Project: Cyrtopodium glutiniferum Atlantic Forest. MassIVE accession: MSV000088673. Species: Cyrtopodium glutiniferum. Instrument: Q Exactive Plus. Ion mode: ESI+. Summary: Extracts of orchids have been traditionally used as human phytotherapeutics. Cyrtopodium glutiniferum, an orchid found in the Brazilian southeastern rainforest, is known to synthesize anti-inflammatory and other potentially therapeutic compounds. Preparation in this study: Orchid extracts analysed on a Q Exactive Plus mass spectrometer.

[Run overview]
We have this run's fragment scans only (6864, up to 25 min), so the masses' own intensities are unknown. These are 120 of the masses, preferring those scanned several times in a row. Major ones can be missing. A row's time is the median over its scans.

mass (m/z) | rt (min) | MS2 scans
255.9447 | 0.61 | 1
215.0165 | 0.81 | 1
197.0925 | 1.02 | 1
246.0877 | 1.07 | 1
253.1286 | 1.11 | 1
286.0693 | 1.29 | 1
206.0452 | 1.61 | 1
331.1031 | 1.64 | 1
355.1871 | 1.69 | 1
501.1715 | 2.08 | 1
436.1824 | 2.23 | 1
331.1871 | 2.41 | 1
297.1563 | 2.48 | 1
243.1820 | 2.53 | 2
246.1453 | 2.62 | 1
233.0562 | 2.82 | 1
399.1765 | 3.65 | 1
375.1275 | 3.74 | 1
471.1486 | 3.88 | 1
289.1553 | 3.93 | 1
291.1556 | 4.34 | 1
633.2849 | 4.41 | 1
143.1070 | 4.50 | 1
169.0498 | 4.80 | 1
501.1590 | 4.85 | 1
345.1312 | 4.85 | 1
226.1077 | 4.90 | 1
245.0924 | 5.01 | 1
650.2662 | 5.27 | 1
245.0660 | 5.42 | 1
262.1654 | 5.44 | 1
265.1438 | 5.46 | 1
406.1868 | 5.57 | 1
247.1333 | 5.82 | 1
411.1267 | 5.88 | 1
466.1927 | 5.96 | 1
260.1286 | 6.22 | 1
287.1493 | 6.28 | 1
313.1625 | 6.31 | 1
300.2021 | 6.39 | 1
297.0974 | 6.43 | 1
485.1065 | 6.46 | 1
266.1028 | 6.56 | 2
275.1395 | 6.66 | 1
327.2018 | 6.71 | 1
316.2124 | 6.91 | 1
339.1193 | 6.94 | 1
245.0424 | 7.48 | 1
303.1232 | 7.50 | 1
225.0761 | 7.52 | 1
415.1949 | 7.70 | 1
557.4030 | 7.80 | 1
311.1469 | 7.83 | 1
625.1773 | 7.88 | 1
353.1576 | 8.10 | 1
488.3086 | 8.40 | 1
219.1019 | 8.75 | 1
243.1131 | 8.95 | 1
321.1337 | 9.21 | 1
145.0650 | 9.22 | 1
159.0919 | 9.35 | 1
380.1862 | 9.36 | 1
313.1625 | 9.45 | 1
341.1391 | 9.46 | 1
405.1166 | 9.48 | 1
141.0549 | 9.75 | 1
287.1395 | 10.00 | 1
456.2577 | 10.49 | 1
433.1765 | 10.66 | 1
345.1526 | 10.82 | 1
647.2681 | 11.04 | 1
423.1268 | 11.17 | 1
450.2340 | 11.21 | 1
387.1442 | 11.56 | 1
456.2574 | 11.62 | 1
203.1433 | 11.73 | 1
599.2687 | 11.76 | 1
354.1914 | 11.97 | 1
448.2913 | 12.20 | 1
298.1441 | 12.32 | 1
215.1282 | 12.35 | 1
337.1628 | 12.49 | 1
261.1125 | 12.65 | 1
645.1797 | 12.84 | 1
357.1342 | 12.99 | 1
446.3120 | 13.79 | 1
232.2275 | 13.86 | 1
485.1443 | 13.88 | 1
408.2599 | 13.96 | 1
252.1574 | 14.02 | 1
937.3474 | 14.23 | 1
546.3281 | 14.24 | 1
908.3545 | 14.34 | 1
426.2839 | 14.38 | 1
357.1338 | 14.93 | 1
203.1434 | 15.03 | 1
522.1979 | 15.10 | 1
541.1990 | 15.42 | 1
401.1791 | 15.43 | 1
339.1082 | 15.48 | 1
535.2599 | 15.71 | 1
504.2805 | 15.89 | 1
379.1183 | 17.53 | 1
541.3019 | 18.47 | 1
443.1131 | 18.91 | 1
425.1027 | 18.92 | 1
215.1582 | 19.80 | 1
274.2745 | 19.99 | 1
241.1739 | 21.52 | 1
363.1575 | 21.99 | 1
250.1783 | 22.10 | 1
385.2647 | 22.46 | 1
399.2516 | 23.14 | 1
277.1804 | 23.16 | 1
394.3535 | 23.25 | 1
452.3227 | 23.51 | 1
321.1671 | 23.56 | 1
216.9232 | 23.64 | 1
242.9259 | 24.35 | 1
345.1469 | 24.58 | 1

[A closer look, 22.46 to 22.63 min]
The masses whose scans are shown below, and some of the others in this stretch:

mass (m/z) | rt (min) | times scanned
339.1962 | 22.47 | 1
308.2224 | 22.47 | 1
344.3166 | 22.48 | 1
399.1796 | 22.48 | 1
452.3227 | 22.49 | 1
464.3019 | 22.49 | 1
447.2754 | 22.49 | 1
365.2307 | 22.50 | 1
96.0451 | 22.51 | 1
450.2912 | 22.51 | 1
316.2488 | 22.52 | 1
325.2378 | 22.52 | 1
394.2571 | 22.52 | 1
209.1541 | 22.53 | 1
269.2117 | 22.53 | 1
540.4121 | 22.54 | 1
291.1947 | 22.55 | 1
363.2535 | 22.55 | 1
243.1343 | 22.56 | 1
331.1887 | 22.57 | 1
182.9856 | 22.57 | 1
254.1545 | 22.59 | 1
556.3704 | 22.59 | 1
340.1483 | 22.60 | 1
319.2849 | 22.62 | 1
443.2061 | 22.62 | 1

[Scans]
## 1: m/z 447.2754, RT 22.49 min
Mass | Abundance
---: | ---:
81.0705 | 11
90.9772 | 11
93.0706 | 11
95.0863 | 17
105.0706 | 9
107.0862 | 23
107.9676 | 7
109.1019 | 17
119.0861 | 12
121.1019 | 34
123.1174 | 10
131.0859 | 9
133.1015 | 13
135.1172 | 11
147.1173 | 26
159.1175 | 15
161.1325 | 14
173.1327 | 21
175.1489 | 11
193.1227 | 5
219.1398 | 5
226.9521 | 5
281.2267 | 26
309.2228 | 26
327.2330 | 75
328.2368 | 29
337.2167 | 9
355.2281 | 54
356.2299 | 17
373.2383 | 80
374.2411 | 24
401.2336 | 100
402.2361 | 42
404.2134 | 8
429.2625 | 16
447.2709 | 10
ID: Ion formula C26H39O6+; adduct and structure open. (p = 0.99).
Assigned peaks:
  401.2336 = C24H33O5+ loss of C2H6O
  373.2383 = C23H33O4+ loss of C3H6O2
  355.2281 = C23H31O3+ loss of C3H8O3
  327.2330 = C22H31O2+
  309.2228 = C22H29O+
  219.1398 = C14H19O2+
  193.1227 = C12H17O2+
  175.1489 = C13H19+
  173.1327 = C13H17+
  161.1325 = C12H17+
  159.1175 = C12H15+
  147.1173 = C11H15+
  135.1172 = C10H15+
  133.1015 = C10H13+
  131.0859 = C10H11+
  123.1174 = C9H15+
  121.1019 = C9H13+
  119.0861 = C9H11+
  109.1019 = C8H13+
  107.0862 = C8H11+
  105.0706 = C8H9+
  95.0863 = C7H11+
  93.0706 = C7H9+
  81.0705 = C6H9+

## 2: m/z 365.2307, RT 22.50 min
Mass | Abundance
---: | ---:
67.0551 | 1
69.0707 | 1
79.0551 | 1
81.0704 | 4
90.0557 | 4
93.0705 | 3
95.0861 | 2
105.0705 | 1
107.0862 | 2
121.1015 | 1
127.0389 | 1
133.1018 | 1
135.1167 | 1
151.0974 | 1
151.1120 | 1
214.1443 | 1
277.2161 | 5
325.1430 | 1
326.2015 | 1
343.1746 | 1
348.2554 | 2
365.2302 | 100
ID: Ion C19H34NaO5+, likely [M+Na]+ of C19H34O5; structure open. (p = 0.79).
Assigned peaks:
  365.2302 = precursor
  277.2161 = C16H30NaO2+ loss of C3H4O3
  151.1120 = C10H15O+
  151.0974 = C6H15O4+
  135.1167 = C10H15+
  133.1018 = C10H13+
  127.0389 = C6H7O3+
  121.1015 = C9H13+
  107.0862 = C8H11+
  105.0705 = C8H9+
  95.0861 = C7H11+
  93.0705 = C7H9+
  81.0704 = C6H9+
  79.0551 = C6H7+
  69.0707 = C5H9+
  67.0551 = C5H7+

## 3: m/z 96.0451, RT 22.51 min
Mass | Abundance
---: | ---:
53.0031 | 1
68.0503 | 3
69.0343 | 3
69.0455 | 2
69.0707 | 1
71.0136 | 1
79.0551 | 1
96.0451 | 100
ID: Losses from the precursor: HCN to 69.0343, CO to 68.0503. Fragments with one fitting formula: 68.0503 C4H6N+.

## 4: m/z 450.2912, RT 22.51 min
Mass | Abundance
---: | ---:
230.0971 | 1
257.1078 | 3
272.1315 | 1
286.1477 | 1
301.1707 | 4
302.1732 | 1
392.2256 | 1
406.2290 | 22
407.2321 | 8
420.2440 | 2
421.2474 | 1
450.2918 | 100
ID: Best ion formula, uncertain: C31H36N3+. (p = 0.85).
Assigned peaks:
  450.2918 = precursor
  406.2290 = C28H28N3+ loss of C3H8
  301.1707 = C21H21N2+
  257.1078 = C18H13N2+
  230.0971 = C17H12N+

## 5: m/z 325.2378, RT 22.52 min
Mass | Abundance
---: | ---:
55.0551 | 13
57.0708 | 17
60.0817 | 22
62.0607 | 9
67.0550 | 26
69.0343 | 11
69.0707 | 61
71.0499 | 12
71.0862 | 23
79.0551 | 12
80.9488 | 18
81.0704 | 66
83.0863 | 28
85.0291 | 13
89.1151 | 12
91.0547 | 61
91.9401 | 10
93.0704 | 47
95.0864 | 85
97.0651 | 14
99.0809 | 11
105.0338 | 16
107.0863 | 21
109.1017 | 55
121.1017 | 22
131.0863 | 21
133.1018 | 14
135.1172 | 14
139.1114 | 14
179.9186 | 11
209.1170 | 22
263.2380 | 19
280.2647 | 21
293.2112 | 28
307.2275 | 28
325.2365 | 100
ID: Losses from the precursor: H2O to 307.2275. Fragments with one fitting formula: 135.1172 C10H15+, 133.1018 C10H13+, 121.1017 C9H13+, 109.1017 C8H13+, 107.0863 C8H11+, 99.0809 C6H11O+, 97.0651 C6H9O+, 95.0864 C7H11+, 93.0704 C7H9+, 91.0547 C7H7+, 85.0291 C4H5O2+, 83.0863 C6H11+, 81.0704 C6H9+, 71.0862 C5H11+, 71.0499 C4H7O+, 69.0707 C5H9+, 69.0343 C4H5O+, 67.0550 C5H7+, 62.0607 C2H8NO+.

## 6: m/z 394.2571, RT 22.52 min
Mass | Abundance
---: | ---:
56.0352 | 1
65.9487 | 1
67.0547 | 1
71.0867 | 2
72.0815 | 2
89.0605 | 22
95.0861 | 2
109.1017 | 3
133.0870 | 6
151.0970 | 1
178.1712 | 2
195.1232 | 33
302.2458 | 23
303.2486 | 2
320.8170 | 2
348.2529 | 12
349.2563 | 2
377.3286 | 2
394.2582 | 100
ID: Best ion formula, uncertain: C20H37NNaO5+. (p = 0.51).
Assigned peaks:
  394.2582 = precursor
  348.2529 = C19H35NNaO3+ loss of CH2O2
  195.1232 = C8H19O5+
  151.0970 = C6H15O4+
  109.1017 = C8H13+
  95.0861 = C7H11+
  72.0815 = C4H10N+
  71.0867 = C5H11+
  67.0547 = C5H7+

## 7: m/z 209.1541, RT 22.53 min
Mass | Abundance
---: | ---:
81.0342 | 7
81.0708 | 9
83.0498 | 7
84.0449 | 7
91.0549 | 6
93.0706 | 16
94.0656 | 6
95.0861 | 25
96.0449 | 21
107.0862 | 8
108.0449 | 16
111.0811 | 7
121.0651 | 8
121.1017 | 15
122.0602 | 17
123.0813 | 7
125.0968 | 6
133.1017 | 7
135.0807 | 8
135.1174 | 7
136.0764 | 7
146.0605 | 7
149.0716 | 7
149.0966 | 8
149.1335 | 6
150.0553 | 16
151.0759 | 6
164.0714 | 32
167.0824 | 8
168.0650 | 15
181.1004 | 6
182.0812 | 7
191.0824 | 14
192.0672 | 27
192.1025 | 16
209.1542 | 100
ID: Best ion formula, uncertain: C13H21O2+.

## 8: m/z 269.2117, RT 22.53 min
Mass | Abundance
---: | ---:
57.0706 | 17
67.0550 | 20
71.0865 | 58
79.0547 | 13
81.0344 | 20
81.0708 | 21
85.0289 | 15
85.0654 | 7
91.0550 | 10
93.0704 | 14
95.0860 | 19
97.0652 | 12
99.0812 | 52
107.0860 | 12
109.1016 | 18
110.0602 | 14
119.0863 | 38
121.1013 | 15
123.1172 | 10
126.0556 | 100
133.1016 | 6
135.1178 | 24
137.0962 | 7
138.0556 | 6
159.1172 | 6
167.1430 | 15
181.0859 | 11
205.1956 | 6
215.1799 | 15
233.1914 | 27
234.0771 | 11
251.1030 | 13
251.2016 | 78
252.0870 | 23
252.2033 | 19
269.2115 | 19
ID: Ion formula C16H29O3+; adduct and structure open. (p = 0.98).
Assigned peaks:
  269.2115 = precursor
  251.2016 = C16H27O2+ loss of H2O
  233.1914 = C16H25O+ loss of 2 H2O
  215.1799 = C16H23+ loss of 3 H2O
  205.1956 = C15H25+ loss of CH2O2 + H2O
  167.1430 = C11H19O+
  137.0962 = C9H13O+
  135.1178 = C10H15+
  133.1016 = C10H13+
  123.1172 = C9H15+
  121.1013 = C9H13+
  119.0863 = C9H11+
  109.1016 = C8H13+
  107.0860 = C8H11+
  99.0812 = C6H11O+
  97.0652 = C6H9O+
  95.0860 = C7H11+
  93.0704 = C7H9+
  91.0550 = C7H7+
  85.0654 = C5H9O+
  85.0289 = C4H5O2+
  81.0708 = C6H9+
  81.0344 = C5H5O+
  79.0547 = C6H7+
  71.0865 = C5H11+
  67.0550 = C5H7+
  57.0706 = C4H9+

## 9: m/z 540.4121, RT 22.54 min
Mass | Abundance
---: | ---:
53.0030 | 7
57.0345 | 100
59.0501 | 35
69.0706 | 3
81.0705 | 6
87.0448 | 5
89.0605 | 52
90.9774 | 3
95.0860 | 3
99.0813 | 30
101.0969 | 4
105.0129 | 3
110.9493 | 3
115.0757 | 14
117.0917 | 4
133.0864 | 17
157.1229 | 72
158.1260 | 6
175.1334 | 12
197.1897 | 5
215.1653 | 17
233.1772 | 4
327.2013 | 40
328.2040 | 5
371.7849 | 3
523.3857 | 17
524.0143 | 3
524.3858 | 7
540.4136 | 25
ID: Ion C27H58NO9+, likely [M+NH4]+ of C27H54O9; structure open. (p = 0.81).
Possible structures for C27H54O9 [M+NH4]+ (probability):
  C=CCOCC(C)OCC(C)OCC(C)OCC(C)OCC(C)OCC(C)OCC(C)OCC(C)O (in silico): 9%
  C=CCOC(C)COC(C)COC(C)COC(C)COC(C)COC(C)COC(C)COC(C)CO (in silico): 6%
  CCC(C)(C)C(=O)OCCCOCCCOCCCOCCCOCCCOCCCOCCCO: 4%
  other: 81%
Assigned peaks:
  540.4136 = precursor
  523.3857 = C27H55O9+ loss of NH3
  215.1653 = C12H23O3+
  175.1334 = C9H19O3+
  157.1229 = C9H17O2+
  133.0864 = C6H13O3+
  115.0757 = C6H11O2+
  99.0813 = C6H11O+
  89.0605 = C4H9O2+
  87.0448 = C4H7O2+
  81.0705 = C6H9+
  59.0501 = C3H7O+
  57.0345 = C3H5O+
  53.0030 = C3HO+

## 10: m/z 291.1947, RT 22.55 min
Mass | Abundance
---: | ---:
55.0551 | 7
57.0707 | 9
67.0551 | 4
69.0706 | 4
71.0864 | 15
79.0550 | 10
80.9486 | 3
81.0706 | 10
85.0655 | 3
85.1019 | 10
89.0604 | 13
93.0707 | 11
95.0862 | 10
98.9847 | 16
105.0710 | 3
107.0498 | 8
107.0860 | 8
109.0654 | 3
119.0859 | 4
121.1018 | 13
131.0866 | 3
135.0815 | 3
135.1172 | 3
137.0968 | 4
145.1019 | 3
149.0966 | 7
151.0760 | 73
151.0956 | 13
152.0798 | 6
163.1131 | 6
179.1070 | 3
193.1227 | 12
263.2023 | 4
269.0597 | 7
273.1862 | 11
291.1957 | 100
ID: Losses from the precursor: H2O to 273.1862. Fragments with one fitting formula: 149.0966 C10H13O+, 137.0968 C9H13O+, 121.1018 C9H13+, 119.0859 C9H11+, 107.0860 C8H11+, 107.0498 C7H7O+, 95.0862 C7H11+, 93.0707 C7H9+, 89.0604 C4H9O2+, 85.1019 C6H13+, 81.0706 C6H9+, 79.0550 C6H7+, 69.0706 C5H9+.

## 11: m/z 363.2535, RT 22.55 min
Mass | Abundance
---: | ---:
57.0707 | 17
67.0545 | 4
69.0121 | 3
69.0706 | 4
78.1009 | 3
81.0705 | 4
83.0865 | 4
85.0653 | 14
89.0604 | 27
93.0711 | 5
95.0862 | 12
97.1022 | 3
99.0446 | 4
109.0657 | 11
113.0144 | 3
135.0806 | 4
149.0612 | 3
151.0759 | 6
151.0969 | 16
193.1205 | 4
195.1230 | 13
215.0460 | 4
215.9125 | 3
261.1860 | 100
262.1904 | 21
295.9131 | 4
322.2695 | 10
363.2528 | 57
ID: Best ion formula, uncertain: C22H35O4+. (p = 0.81).
Assigned peaks:
  363.2528 = precursor
  261.1860 = C17H25O2+
  151.0969 = C6H15O4+
  151.0759 = C9H11O2+
  109.0657 = C7H9O+
  99.0446 = C5H7O2+
  95.0862 = C7H11+
  93.0711 = C7H9+
  85.0653 = C5H9O+
  69.0706 = C5H9+
  57.0707 = C4H9+

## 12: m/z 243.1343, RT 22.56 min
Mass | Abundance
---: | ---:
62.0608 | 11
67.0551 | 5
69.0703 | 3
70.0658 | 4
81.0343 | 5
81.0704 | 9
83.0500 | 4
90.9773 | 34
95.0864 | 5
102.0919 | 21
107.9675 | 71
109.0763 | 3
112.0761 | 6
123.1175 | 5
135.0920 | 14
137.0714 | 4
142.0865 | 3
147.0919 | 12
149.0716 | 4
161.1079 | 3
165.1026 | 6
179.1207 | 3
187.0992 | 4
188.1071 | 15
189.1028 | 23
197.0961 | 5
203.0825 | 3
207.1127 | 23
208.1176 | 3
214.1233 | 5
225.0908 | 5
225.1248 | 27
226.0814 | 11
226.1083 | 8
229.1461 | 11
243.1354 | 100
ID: Best ion formula, uncertain: C11H19N2O4+.

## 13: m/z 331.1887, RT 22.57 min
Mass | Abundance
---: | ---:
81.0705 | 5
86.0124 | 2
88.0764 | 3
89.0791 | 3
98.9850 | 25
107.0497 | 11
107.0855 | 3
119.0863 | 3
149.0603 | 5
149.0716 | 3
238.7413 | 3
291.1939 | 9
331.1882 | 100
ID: Ion C18H28NaO4+, likely [M+Na]+ of C18H28O4; structure open. A better scan would help confirm this. (p = 0.72).
Possible structures for C18H28O4 [M+Na]+ (probability):
  5-O-Methylembelin, CCCCCCCCCCCC1=C(O)C(=O)C=C(OC)C1=O: 24%
  other: 76%
Assigned peaks:
  331.1882 = precursor
  149.0603 = C9H9O2+
  119.0863 = C9H11+
  107.0855 = C8H11+
  107.0497 = C7H7O+
  81.0705 = C6H9+

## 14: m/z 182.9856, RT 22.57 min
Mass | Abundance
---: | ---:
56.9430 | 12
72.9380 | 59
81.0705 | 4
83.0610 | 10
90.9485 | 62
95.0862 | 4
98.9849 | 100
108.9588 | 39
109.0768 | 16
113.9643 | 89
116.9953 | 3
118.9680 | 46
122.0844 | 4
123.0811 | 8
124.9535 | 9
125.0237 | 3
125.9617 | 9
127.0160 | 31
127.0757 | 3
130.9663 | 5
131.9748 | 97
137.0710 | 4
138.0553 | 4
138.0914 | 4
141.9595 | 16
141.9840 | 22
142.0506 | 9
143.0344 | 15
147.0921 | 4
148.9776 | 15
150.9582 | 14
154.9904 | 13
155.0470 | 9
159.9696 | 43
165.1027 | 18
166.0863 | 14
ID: Likely inorganic or metal-containing ion. A better scan would help confirm this. (p = 0.78)

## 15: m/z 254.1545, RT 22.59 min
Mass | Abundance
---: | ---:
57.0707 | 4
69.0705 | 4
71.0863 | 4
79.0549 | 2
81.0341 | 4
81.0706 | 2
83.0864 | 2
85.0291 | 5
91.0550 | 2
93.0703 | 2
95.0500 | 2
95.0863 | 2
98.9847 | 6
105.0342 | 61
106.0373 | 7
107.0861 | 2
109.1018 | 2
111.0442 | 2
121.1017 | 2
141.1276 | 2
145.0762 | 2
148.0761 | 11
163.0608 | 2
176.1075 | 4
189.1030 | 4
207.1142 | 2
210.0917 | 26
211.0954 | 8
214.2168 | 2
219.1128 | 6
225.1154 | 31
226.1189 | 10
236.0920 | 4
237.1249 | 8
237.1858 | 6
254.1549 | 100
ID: [M+H]+ of C17H19NO, probably [4-(diethylamino)phenyl]-phenylmethanone, CCN(CC)c1ccc(C(=O)c2ccccc2)cc1. (p = 0.72). Class: Benzene and substituted derivatives.
Possible structures for C17H19NO [M+H]+ (probability):
  [4-(diethylamino)phenyl]-phenylmethanone, CCN(CC)c1ccc(C(=O)c2ccccc2)cc1: 72%
  other: 28%
Assigned peaks:
  254.1549 = precursor
  225.1154 = C15H15NO+•
  210.0917 = C14H12NO+ loss of C3H8
  176.1075 = C11H14NO+ from *C(=O)c1ccc(N(CC)CC)cc1
  148.0761 = C9H10NO+
  105.0342 = C7H5O+ benzoyl
  81.0341 = C5H5O+
  71.0863 = C5H11+
  69.0705 = C5H9+
  57.0707 = C4H9+

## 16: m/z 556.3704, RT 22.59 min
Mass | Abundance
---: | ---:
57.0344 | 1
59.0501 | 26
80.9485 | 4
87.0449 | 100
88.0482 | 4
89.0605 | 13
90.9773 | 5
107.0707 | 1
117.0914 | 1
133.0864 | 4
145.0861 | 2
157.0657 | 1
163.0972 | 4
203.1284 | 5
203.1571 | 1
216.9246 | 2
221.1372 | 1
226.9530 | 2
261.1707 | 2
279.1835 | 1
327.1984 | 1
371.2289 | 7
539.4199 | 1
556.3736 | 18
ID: Best ion formula, uncertain: C26H54NO11+. (p = 0.53).
Assigned peaks:
  556.3736 = precursor
  371.2289 = C16H35O9+
  203.1284 = C10H19O4+
  133.0864 = C6H13O3+
  89.0605 = C4H9O2+
  87.0449 = C4H7O2+
  59.0501 = C3H7O+

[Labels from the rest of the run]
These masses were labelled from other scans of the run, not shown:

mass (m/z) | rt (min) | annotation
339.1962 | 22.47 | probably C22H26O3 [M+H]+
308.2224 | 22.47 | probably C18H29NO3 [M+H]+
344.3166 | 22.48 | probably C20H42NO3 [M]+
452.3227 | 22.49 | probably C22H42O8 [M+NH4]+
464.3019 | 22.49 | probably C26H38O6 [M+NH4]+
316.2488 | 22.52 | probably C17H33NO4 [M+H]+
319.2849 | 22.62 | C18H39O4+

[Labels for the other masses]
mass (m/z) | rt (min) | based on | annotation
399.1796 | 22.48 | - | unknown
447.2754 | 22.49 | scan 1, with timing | probably [M+H]+ of the molecule that gives 464.3019 (C26H38O6)
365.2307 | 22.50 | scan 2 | probably C19H34O5 [M+Na]+
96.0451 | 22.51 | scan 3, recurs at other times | unknown (perhaps background, or a peak's tail)
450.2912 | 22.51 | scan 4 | tentatively C31H36N3+
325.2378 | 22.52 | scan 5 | unknown
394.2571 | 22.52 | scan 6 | tentatively C20H37NNaO5+
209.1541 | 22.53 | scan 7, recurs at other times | tentatively C13H21O2+ (perhaps background, or a peak's tail)
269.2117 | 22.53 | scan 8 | C16H29O3+
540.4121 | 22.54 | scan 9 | probably C27H54O9 [M+NH4]+
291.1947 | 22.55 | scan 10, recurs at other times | unknown (perhaps background, or a peak's tail)
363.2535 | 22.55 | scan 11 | tentatively C22H35O4+
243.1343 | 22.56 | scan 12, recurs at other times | tentatively C11H19N2O4+ (perhaps background, or a peak's tail)
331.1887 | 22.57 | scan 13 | probably C18H28O4 [M+Na]+
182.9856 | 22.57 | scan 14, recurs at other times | probably an inorganic or metal-containing ion (perhaps background, or a peak's tail)
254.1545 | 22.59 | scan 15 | likely [4-(diethylamino)phenyl]-phenylmethanone, C17H19NO [M+H]+, usually a lab contaminant
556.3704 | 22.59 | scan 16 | tentatively C26H54NO11+
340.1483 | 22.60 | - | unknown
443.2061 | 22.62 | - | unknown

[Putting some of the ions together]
- At 22.49 min, 2 masses probably come from one molecule, C26H38O6: 464.3019 [M+NH4]+ and 447.2754 [M+H]+.